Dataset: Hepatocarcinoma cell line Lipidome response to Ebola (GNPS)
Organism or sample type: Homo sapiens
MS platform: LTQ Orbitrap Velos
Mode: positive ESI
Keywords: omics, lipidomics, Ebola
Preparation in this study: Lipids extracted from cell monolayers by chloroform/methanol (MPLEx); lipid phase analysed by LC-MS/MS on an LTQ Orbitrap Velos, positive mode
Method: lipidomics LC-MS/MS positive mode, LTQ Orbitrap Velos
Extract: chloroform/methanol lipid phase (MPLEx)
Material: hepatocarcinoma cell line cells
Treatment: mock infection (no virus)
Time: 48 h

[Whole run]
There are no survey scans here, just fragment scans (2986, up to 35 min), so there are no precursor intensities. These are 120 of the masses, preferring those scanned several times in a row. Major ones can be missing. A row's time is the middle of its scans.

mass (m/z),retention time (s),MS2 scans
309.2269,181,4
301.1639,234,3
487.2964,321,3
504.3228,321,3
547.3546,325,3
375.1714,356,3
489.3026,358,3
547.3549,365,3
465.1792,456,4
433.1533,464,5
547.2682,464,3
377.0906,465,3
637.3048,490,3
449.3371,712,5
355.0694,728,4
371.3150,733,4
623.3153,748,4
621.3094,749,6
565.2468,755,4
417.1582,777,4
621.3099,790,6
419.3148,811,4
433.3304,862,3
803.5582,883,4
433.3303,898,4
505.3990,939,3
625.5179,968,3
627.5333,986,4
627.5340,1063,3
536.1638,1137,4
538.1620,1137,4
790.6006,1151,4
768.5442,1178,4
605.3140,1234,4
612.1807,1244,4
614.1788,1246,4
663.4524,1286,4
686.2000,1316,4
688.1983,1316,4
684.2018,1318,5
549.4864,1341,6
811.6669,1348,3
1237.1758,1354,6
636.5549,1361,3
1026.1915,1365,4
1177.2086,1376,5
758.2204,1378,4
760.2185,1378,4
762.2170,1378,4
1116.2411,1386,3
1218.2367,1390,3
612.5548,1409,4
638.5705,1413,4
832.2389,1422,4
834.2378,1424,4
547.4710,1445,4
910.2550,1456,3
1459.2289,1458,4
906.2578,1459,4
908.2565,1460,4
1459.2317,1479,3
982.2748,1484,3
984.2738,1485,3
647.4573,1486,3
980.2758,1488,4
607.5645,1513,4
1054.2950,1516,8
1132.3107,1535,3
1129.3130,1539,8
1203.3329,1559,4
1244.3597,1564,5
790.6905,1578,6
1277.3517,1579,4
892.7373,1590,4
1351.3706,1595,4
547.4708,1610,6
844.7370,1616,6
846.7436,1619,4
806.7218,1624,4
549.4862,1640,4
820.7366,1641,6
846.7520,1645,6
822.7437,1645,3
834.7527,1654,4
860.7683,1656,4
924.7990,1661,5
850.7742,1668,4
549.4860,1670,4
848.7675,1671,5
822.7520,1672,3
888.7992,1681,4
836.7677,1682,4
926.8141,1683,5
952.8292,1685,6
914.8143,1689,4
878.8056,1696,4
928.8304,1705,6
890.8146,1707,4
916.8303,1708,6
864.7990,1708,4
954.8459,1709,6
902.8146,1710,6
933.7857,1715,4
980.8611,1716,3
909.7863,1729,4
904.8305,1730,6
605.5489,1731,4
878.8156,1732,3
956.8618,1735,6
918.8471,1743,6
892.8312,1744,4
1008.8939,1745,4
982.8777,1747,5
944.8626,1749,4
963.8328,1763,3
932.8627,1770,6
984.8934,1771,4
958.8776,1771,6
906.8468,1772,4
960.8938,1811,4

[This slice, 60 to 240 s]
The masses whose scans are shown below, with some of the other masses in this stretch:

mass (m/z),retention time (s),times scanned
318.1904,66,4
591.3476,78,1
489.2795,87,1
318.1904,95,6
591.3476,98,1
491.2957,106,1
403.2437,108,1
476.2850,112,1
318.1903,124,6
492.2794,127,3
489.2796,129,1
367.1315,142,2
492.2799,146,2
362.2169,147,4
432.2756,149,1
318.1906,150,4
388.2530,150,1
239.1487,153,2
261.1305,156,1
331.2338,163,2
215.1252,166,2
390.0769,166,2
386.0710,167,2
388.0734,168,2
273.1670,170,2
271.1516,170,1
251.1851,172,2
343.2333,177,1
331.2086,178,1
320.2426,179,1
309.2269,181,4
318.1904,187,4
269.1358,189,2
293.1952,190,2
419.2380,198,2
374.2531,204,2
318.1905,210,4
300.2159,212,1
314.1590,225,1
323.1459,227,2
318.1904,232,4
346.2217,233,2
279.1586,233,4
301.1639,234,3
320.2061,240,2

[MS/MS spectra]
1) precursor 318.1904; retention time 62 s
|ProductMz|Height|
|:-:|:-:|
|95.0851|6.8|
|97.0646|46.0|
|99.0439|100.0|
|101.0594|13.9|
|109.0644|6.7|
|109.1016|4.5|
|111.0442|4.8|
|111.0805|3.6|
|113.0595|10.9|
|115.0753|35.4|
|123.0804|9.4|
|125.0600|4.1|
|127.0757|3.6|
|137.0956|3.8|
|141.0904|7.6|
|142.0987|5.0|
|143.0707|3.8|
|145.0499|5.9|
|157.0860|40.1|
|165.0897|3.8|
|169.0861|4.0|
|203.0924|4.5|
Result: Ion C15H28NO6+, likely [M+NH4]+ of C15H24O6; structure open. (p = 0.93).
Peak formulas, by exact mass:
  m/z 95.0851 C7H11+
  m/z 97.0646 C6H9O+
  m/z 99.0439 C5H7O2+
  m/z 101.0594 C5H9O2+
  m/z 109.0644 C7H9O+
  m/z 109.1016 C8H13+
  m/z 111.0442 C6H7O2+
  m/z 113.0595 C6H9O2+
  m/z 115.0753 C6H11O2+
  m/z 123.0804 C8H11O+
  m/z 125.0600 C7H9O2+
  m/z 141.0904 C8H13O2+
  m/z 145.0499 C6H9O4+
  m/z 157.0860 C8H13O3+
  m/z 169.0861 C9H13O3+
  m/z 203.0924 C9H15O5+

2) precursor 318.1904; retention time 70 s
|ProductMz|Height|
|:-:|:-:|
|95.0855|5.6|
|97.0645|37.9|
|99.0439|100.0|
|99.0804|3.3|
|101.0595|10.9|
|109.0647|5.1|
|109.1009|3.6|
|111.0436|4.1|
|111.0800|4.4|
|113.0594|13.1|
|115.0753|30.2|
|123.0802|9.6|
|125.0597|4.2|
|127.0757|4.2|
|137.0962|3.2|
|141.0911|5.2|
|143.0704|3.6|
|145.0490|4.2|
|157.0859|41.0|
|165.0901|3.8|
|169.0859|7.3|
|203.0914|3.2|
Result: Ion C15H28NO6+, likely [M+NH4]+ of C15H24O6; structure open. (p = 0.93).
Peak formulas, by exact mass:
  m/z 95.0855 C7H11+
  m/z 97.0645 C6H9O+
  m/z 99.0439 C5H7O2+
  m/z 101.0595 C5H9O2+
  m/z 109.0647 C7H9O+
  m/z 111.0436 C6H7O2+
  m/z 111.0800 C7H11O+
  m/z 113.0594 C6H9O2+
  m/z 115.0753 C6H11O2+
  m/z 123.0802 C8H11O+
  m/z 125.0597 C7H9O2+
  m/z 127.0757 C7H11O2+
  m/z 141.0911 C8H13O2+
  m/z 145.0490 C6H9O4+
  m/z 157.0859 C8H13O3+
  m/z 169.0859 C9H13O3+

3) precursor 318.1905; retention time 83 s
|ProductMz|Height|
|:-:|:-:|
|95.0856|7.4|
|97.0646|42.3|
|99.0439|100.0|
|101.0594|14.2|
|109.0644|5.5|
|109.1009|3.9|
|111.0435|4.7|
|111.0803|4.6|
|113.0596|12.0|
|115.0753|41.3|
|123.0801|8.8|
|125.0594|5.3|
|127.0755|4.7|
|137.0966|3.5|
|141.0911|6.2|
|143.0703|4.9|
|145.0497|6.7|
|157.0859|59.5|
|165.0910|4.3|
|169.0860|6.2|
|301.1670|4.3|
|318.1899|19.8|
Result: Composition C15H28NO6+; not identified further. (p = 0.99).
Peak formulas, by exact mass:
  m/z 95.0856 C7H11+
  m/z 97.0646 C6H9O+
  m/z 99.0439 C5H7O2+
  m/z 101.0594 C5H9O2+
  m/z 109.0644 C7H9O+
  m/z 111.0435 C6H7O2+
  m/z 111.0803 C7H11O+
  m/z 113.0596 C6H9O2+
  m/z 115.0753 C6H11O2+
  m/z 123.0801 C8H11O+
  m/z 125.0594 C7H9O2+
  m/z 127.0755 C7H11O2+
  m/z 141.0911 C8H13O2+
  m/z 143.0703 C7H11O3+
  m/z 145.0497 C6H9O4+
  m/z 157.0859 C8H13O3+
  m/z 165.0910 C10H13O2+
  m/z 169.0860 C9H13O3+
  m/z 318.1899 precursor

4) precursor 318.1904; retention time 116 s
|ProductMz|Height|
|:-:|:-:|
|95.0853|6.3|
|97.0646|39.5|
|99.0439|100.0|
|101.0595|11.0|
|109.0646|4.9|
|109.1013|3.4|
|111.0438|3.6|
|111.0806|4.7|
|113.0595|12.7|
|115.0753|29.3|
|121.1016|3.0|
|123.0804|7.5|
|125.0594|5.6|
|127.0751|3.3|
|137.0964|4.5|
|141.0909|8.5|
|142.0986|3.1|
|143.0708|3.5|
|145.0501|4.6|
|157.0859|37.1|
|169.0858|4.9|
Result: Composition C15H28NO6+; not identified further. (p = 0.98).
Peak formulas, by exact mass:
  m/z 95.0853 C7H11+
  m/z 97.0646 C6H9O+
  m/z 99.0439 C5H7O2+
  m/z 101.0595 C5H9O2+
  m/z 109.0646 C7H9O+
  m/z 111.0806 C7H11O+
  m/z 113.0595 C6H9O2+
  m/z 115.0753 C6H11O2+
  m/z 123.0804 C8H11O+
  m/z 125.0594 C7H9O2+
  m/z 137.0964 C9H13O+
  m/z 141.0909 C8H13O2+
  m/z 145.0501 C6H9O4+
  m/z 157.0859 C8H13O3+
  m/z 169.0858 C9H13O3+

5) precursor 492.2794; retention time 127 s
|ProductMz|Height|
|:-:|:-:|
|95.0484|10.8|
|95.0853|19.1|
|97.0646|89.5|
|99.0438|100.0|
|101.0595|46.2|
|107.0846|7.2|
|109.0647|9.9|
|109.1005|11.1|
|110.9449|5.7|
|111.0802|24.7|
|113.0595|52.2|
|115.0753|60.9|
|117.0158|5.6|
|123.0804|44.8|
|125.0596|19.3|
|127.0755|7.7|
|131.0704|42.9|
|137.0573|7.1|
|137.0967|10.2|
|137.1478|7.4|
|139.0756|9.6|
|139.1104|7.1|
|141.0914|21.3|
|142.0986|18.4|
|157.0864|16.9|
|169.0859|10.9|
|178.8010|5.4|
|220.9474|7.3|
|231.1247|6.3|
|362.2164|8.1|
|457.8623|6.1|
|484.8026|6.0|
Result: Composition C23H42NO10+; not identified further. (p = 0.95).
Peak formulas, by exact mass:
  m/z 95.0484 C6H7O+
  m/z 95.0853 C7H11+
  m/z 97.0646 C6H9O+
  m/z 99.0438 C5H7O2+
  m/z 101.0595 C5H9O2+
  m/z 107.0846 C8H11+
  m/z 109.0647 C7H9O+
  m/z 109.1005 C8H13+
  m/z 111.0802 C7H11O+
  m/z 113.0595 C6H9O2+
  m/z 115.0753 C6H11O2+
  m/z 123.0804 C8H11O+
  m/z 125.0596 C7H9O2+
  m/z 127.0755 C7H11O2+
  m/z 131.0704 C6H11O3+
  m/z 137.0967 C9H13O+
  m/z 139.0756 C8H11O2+
  m/z 141.0914 C8H13O2+
  m/z 157.0864 C8H13O3+
  m/z 169.0859 C9H13O3+
  m/z 362.2164 C17H32NO7+

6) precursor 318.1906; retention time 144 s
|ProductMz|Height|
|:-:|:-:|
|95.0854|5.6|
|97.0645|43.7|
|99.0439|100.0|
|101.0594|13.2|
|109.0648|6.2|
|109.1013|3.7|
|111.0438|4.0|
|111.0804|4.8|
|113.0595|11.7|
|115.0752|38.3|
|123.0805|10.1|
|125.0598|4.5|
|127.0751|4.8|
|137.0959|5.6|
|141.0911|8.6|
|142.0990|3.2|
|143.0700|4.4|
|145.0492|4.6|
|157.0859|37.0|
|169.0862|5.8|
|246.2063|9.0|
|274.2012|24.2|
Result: Composition C15H28NO6+; not identified further. (p = 0.98).
Peak formulas, by exact mass:
  m/z 95.0854 C7H11+
  m/z 97.0645 C6H9O+
  m/z 99.0439 C5H7O2+
  m/z 101.0594 C5H9O2+
  m/z 109.0648 C7H9O+
  m/z 111.0804 C7H11O+
  m/z 113.0595 C6H9O2+
  m/z 115.0752 C6H11O2+
  m/z 123.0805 C8H11O+
  m/z 125.0598 C7H9O2+
  m/z 127.0751 C7H11O2+
  m/z 137.0959 C9H13O+
  m/z 141.0911 C8H13O2+
  m/z 143.0700 C7H11O3+
  m/z 145.0492 C6H9O4+
  m/z 157.0859 C8H13O3+
  m/z 169.0862 C9H13O3+
  m/z 246.2063 C13H28NO3+ (C2O3 lost)
  m/z 274.2012 C14H28NO4+ (CO2 lost)

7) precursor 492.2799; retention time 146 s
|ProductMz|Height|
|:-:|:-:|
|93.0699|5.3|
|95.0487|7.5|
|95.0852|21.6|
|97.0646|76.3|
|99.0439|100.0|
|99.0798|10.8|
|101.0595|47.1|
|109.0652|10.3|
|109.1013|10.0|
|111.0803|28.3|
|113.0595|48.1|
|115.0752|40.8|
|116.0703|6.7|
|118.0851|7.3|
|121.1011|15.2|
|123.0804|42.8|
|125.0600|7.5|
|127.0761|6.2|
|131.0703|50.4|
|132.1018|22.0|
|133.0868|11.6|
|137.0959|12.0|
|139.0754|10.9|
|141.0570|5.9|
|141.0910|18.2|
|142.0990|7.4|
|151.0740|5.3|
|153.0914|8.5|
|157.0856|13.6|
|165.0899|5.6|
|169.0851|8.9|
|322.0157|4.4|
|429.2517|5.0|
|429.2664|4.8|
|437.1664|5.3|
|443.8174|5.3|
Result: Composition C23H42NO10+; not identified further. (p = 0.95).
Peak formulas, by exact mass:
  m/z 93.0699 C7H9+
  m/z 95.0487 C6H7O+
  m/z 95.0852 C7H11+
  m/z 97.0646 C6H9O+
  m/z 99.0439 C5H7O2+
  m/z 99.0798 C6H11O+
  m/z 101.0595 C5H9O2+
  m/z 109.0652 C7H9O+
  m/z 109.1013 C8H13+
  m/z 111.0803 C7H11O+
  m/z 113.0595 C6H9O2+
  m/z 115.0752 C6H11O2+
  m/z 121.1011 C9H13+
  m/z 123.0804 C8H11O+
  m/z 125.0600 C7H9O2+
  m/z 127.0761 C7H11O2+
  m/z 131.0703 C6H11O3+
  m/z 133.0868 C6H13O3+
  m/z 137.0959 C9H13O+
  m/z 139.0754 C8H11O2+
  m/z 141.0910 C8H13O2+
  m/z 153.0914 C9H13O2+
  m/z 157.0856 C8H13O3+
  m/z 169.0851 C9H13O3+

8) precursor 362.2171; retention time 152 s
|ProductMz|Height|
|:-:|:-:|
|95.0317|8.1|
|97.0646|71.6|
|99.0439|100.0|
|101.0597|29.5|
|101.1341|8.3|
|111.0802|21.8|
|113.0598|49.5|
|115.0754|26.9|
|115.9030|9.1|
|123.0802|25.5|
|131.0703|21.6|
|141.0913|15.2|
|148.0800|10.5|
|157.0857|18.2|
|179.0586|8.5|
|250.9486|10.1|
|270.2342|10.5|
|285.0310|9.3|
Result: Composition C17H32NO7+; not identified further. (p = 0.97).
Candidates for C17H28O7 [M+NH4]+, with the chance of each:
  11% [6-oxo-6-(2-prop-2-enoyloxyethoxy)hexyl] 6-hydroxyhexanoate, C=CC(=O)OCCOC(=O)CCCCCOC(=O)CCCCCO
  4% C=CC(=O)OCCCOC(C1COC(C)(C)O1)C1COC(C)(C)O1
  85% none of these
Peak formulas, by exact mass:
  m/z 97.0646 C6H9O+
  m/z 99.0439 C5H7O2+
  m/z 101.0597 C5H9O2+
  m/z 111.0802 C7H11O+
  m/z 113.0598 C6H9O2+
  m/z 115.0754 C6H11O2+
  m/z 123.0802 C8H11O+
  m/z 131.0703 C6H11O3+
  m/z 141.0913 C8H13O2+
  m/z 157.0857 C8H13O3+

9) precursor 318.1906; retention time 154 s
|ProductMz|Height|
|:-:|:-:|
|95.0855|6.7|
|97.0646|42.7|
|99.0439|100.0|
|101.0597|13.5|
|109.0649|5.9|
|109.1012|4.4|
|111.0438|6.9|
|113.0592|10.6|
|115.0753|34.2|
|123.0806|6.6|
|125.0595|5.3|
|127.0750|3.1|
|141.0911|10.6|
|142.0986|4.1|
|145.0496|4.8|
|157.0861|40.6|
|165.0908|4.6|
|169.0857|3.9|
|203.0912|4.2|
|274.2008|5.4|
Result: Ion C15H28NO6+, likely [M+NH4]+ of C15H24O6; structure open. (p = 0.93).
Peak formulas, by exact mass:
  m/z 95.0855 C7H11+
  m/z 97.0646 C6H9O+
  m/z 99.0439 C5H7O2+
  m/z 101.0597 C5H9O2+
  m/z 109.0649 C7H9O+
  m/z 109.1012 C8H13+
  m/z 111.0438 C6H7O2+
  m/z 113.0592 C6H9O2+
  m/z 115.0753 C6H11O2+
  m/z 123.0806 C8H11O+
  m/z 125.0595 C7H9O2+
  m/z 141.0911 C8H13O2+
  m/z 145.0496 C6H9O4+
  m/z 157.0861 C8H13O3+
  m/z 165.0908 C10H13O2+
  m/z 203.0912 C9H15O5+
  m/z 274.2008 C14H28NO4+ (CO2 lost)

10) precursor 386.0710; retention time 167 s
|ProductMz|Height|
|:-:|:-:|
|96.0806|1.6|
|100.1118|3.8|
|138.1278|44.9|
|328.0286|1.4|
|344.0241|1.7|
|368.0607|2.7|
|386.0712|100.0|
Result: Precursor ion composition C15H16NO11+; no structure assigned.
Peak formulas, by exact mass:
  m/z 368.0607 C15H14NO10+ (H2O lost)
  m/z 386.0712 precursor

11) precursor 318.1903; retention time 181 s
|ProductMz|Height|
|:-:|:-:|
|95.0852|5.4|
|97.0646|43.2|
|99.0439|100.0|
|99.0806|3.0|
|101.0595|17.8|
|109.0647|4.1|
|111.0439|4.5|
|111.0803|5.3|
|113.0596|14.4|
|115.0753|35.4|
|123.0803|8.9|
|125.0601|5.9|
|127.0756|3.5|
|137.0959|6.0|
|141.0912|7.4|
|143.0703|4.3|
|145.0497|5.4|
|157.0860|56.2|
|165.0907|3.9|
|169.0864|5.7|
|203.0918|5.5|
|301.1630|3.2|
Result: Composition C15H28NO6+; not identified further. (p = 0.99).
Peak formulas, by exact mass:
  m/z 95.0852 C7H11+
  m/z 97.0646 C6H9O+
  m/z 99.0439 C5H7O2+
  m/z 101.0595 C5H9O2+
  m/z 109.0647 C7H9O+
  m/z 111.0439 C6H7O2+
  m/z 111.0803 C7H11O+
  m/z 113.0596 C6H9O2+
  m/z 115.0753 C6H11O2+
  m/z 123.0803 C8H11O+
  m/z 125.0601 C7H9O2+
  m/z 137.0959 C9H13O+
  m/z 141.0912 C8H13O2+
  m/z 143.0703 C7H11O3+
  m/z 145.0497 C6H9O4+
  m/z 157.0860 C8H13O3+
  m/z 169.0864 C9H13O3+
  m/z 203.0918 C9H15O5+

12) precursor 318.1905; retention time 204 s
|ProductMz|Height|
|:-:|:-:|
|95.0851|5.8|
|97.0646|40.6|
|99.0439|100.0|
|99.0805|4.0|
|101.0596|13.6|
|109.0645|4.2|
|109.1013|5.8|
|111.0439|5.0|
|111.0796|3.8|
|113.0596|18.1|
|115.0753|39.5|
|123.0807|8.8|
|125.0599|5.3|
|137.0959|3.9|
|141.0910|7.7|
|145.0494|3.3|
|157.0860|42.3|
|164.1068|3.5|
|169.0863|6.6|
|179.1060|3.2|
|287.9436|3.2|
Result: Composition C15H28NO6+; not identified further. (p = 0.98).
Peak formulas, by exact mass:
  m/z 95.0851 C7H11+
  m/z 97.0646 C6H9O+
  m/z 99.0439 C5H7O2+
  m/z 101.0596 C5H9O2+
  m/z 109.0645 C7H9O+
  m/z 109.1013 C8H13+
  m/z 111.0439 C6H7O2+
  m/z 113.0596 C6H9O2+
  m/z 115.0753 C6H11O2+
  m/z 123.0807 C8H11O+
  m/z 125.0599 C7H9O2+
  m/z 141.0910 C8H13O2+
  m/z 157.0860 C8H13O3+
  m/z 169.0863 C9H13O3+

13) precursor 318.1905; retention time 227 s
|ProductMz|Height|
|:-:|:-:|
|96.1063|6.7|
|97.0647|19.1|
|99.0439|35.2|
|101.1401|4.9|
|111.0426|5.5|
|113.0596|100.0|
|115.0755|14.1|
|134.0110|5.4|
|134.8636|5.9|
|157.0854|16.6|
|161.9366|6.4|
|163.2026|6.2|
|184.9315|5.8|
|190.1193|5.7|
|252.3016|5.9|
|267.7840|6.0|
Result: Composition C15H28NO6+; not identified further. (p = 0.91).
Peak formulas, by exact mass:
  m/z 97.0647 C6H9O+
  m/z 99.0439 C5H7O2+
  m/z 113.0596 C6H9O2+
  m/z 115.0755 C6H11O2+
  m/z 157.0854 C8H13O3+

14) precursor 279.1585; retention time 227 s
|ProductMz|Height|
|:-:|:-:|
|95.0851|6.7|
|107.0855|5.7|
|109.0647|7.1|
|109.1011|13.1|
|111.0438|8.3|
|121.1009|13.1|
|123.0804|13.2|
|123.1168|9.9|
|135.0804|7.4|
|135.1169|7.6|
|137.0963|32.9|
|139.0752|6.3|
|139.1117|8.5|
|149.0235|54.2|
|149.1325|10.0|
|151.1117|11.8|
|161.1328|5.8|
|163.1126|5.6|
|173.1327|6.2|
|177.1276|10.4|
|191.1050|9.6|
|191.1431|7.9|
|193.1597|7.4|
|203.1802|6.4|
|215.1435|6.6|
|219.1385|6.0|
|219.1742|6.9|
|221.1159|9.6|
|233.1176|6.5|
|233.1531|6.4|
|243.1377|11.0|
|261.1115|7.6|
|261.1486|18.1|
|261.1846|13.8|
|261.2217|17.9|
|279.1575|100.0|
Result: Composition C16H23O4+; not identified further. (p = 1.00).
Peak formulas, by exact mass:
  m/z 95.0851 C7H11+
  m/z 107.0855 C8H11+
  m/z 109.0647 C7H9O+
  m/z 109.1011 C8H13+
  m/z 111.0438 C6H7O2+
  m/z 121.1009 C9H13+
  m/z 123.0804 C8H11O+
  m/z 123.1168 C9H15+
  m/z 135.0804 C9H11O+
  m/z 135.1169 C10H15+
  m/z 137.0963 C9H13O+
  m/z 139.0752 C8H11O2+
  m/z 139.1117 C9H15O+
  m/z 149.0235 C8H5O3+
  m/z 149.1325 C11H17+
  m/z 151.1117 C10H15O+
  m/z 161.1328 C12H17+
  m/z 163.1126 C11H15O+
  m/z 173.1327 C13H17+
  m/z 177.1276 C12H17O+
  m/z 191.1431 C13H19O+ (C3H4O3 lost)
  m/z 193.1597 C13H21O+ (C3H2O3 lost)
  m/z 215.1435 C15H19O+ (CH2O2 + H2O lost)
  m/z 219.1385 C14H19O2+ (C2H4O2 lost)
  m/z 233.1176 C14H17O3+ (C2H6O lost)
  m/z 233.1531 C15H21O2+ (CH2O2 lost)
  m/z 243.1377 C16H19O2+ (2 H2O lost)
  m/z 261.1486 C16H21O3+ (H2O lost)
  m/z 279.1575 precursor

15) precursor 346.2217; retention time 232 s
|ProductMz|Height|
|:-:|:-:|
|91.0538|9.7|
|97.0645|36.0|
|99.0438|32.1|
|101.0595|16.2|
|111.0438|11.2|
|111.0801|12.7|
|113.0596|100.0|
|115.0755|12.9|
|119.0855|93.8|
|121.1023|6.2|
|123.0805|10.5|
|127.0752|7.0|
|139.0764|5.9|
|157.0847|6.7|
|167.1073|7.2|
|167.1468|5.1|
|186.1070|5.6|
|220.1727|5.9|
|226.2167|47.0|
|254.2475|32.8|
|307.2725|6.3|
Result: Composition C17H32NO6+; not identified further. (p = 0.96).
Peak formulas, by exact mass:
  m/z 91.0538 C7H7+
  m/z 97.0645 C6H9O+
  m/z 99.0438 C5H7O2+
  m/z 101.0595 C5H9O2+
  m/z 111.0438 C6H7O2+
  m/z 111.0801 C7H11O+
  m/z 113.0596 C6H9O2+
  m/z 115.0755 C6H11O2+
  m/z 119.0855 C9H11+
  m/z 123.0805 C8H11O+
  m/z 127.0752 C7H11O2+
  m/z 167.1073 C10H15O2+
  m/z 226.2167 C14H28NO+

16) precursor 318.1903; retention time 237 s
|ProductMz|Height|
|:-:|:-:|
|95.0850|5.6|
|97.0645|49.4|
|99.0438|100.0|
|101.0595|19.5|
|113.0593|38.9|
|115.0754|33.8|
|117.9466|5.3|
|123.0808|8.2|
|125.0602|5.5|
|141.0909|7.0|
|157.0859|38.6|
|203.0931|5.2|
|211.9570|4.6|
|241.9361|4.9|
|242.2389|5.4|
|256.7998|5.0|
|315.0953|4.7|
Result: Ion C15H28NO6+, likely [M+NH4]+ of C15H24O6; structure open. (p = 0.92).
Peak formulas, by exact mass:
  m/z 95.0850 C7H11+
  m/z 97.0645 C6H9O+
  m/z 99.0438 C5H7O2+
  m/z 101.0595 C5H9O2+
  m/z 113.0593 C6H9O2+
  m/z 115.0754 C6H11O2+
  m/z 123.0808 C8H11O+
  m/z 125.0602 C7H9O2+
  m/z 141.0909 C8H13O2+
  m/z 157.0859 C8H13O3+

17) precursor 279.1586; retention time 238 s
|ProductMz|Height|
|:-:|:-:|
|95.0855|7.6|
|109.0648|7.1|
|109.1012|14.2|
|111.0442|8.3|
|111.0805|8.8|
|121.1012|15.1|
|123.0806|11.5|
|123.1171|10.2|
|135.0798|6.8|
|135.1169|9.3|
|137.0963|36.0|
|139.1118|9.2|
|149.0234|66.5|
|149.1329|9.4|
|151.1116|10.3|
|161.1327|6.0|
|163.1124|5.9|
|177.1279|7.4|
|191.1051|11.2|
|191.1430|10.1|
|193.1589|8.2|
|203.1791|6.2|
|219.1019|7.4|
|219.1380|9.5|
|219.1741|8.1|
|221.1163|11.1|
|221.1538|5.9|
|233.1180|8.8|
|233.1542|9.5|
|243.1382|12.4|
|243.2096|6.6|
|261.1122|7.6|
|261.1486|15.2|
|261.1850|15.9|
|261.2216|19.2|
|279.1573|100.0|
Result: Composition C16H23O4+; not identified further. (p = 1.00). Likely class: Benzene and substituted derivatives.
Peak formulas, by exact mass:
  m/z 95.0855 C7H11+
  m/z 109.0648 C7H9O+
  m/z 109.1012 C8H13+
  m/z 111.0442 C6H7O2+
  m/z 111.0805 C7H11O+
  m/z 121.1012 C9H13+
  m/z 123.0806 C8H11O+
  m/z 123.1171 C9H15+
  m/z 135.0798 C9H11O+
  m/z 135.1169 C10H15+
  m/z 137.0963 C9H13O+
  m/z 139.1118 C9H15O+
  m/z 149.0234 C8H5O3+
  m/z 149.1329 C11H17+
  m/z 151.1116 C10H15O+
  m/z 161.1327 C12H17+
  m/z 163.1124 C11H15O+
  m/z 177.1279 C12H17O+
  m/z 191.1430 C13H19O+ (C3H4O3 lost)
  m/z 193.1589 C13H21O+ (C3H2O3 lost)
  m/z 219.1019 C13H15O3+ (C3H8O lost)
  m/z 219.1380 C14H19O2+ (C2H4O2 lost)
  m/z 221.1163 C13H17O3+ (C3H6O lost)
  m/z 221.1538 C14H21O2+ (C2H2O2 lost)
  m/z 233.1180 C14H17O3+ (C2H6O lost)
  m/z 233.1542 C15H21O2+ (CH2O2 lost)
  m/z 243.1382 C16H19O2+ (2 H2O lost)
  m/z 261.1486 C16H21O3+ (H2O lost)
  m/z 279.1573 precursor

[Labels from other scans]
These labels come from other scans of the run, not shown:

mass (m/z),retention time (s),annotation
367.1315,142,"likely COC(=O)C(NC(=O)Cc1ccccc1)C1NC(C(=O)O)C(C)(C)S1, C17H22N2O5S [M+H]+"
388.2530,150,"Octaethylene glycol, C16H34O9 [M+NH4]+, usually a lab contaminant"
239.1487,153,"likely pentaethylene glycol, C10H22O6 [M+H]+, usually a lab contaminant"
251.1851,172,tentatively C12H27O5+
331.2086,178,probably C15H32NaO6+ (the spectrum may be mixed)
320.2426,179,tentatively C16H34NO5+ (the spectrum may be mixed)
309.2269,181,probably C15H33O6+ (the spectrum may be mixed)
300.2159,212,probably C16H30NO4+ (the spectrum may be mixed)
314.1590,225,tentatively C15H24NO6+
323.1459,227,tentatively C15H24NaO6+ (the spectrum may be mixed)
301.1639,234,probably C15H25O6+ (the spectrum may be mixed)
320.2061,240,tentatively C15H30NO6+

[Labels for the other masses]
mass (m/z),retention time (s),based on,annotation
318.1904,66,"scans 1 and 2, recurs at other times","probably C15H24O6 [M+NH4]+ (perhaps background, or a peak's tail)"
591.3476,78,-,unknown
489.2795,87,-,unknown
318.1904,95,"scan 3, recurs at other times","C15H28NO6+ (perhaps background, or a peak's tail)"
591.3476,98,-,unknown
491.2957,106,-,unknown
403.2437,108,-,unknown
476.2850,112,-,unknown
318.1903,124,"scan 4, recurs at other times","C15H28NO6+ (perhaps background, or a peak's tail)"
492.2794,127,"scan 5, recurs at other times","C23H42NO10+ (perhaps background, or a peak's tail)"
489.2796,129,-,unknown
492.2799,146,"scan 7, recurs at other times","C23H42NO10+ (perhaps background, or a peak's tail)"
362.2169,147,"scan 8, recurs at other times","C17H32NO7+ (perhaps background, or a peak's tail)"
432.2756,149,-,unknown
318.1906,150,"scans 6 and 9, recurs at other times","probably C15H24O6 [M+NH4]+ (perhaps background, or a peak's tail)"
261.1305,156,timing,"probably [M+Na]+ of the molecule that gives 239.1487 (likely pentaethylene glycol), usually a lab contaminant"
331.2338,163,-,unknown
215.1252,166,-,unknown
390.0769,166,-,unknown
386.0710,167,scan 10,C15H16NO11+
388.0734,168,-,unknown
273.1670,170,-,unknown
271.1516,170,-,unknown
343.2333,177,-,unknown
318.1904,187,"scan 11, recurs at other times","C15H28NO6+ (perhaps background, or a peak's tail)"
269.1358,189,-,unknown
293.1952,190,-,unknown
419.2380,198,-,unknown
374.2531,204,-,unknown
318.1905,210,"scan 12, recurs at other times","C15H28NO6+ (perhaps background, or a peak's tail)"
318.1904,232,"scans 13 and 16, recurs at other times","probably C15H24O6 [M+NH4]+ (perhaps background, or a peak's tail)"
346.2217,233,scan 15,C17H32NO6+
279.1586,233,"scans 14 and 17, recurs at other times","C16H23O4+ (perhaps background, or a peak's tail)"

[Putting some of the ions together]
- At 153 s, 2 masses probably come from one molecule, likely pentaethylene glycol (C10H22O6), usually a lab contaminant: 239.1487 [M+H]+ and 261.1305 [M+Na]+.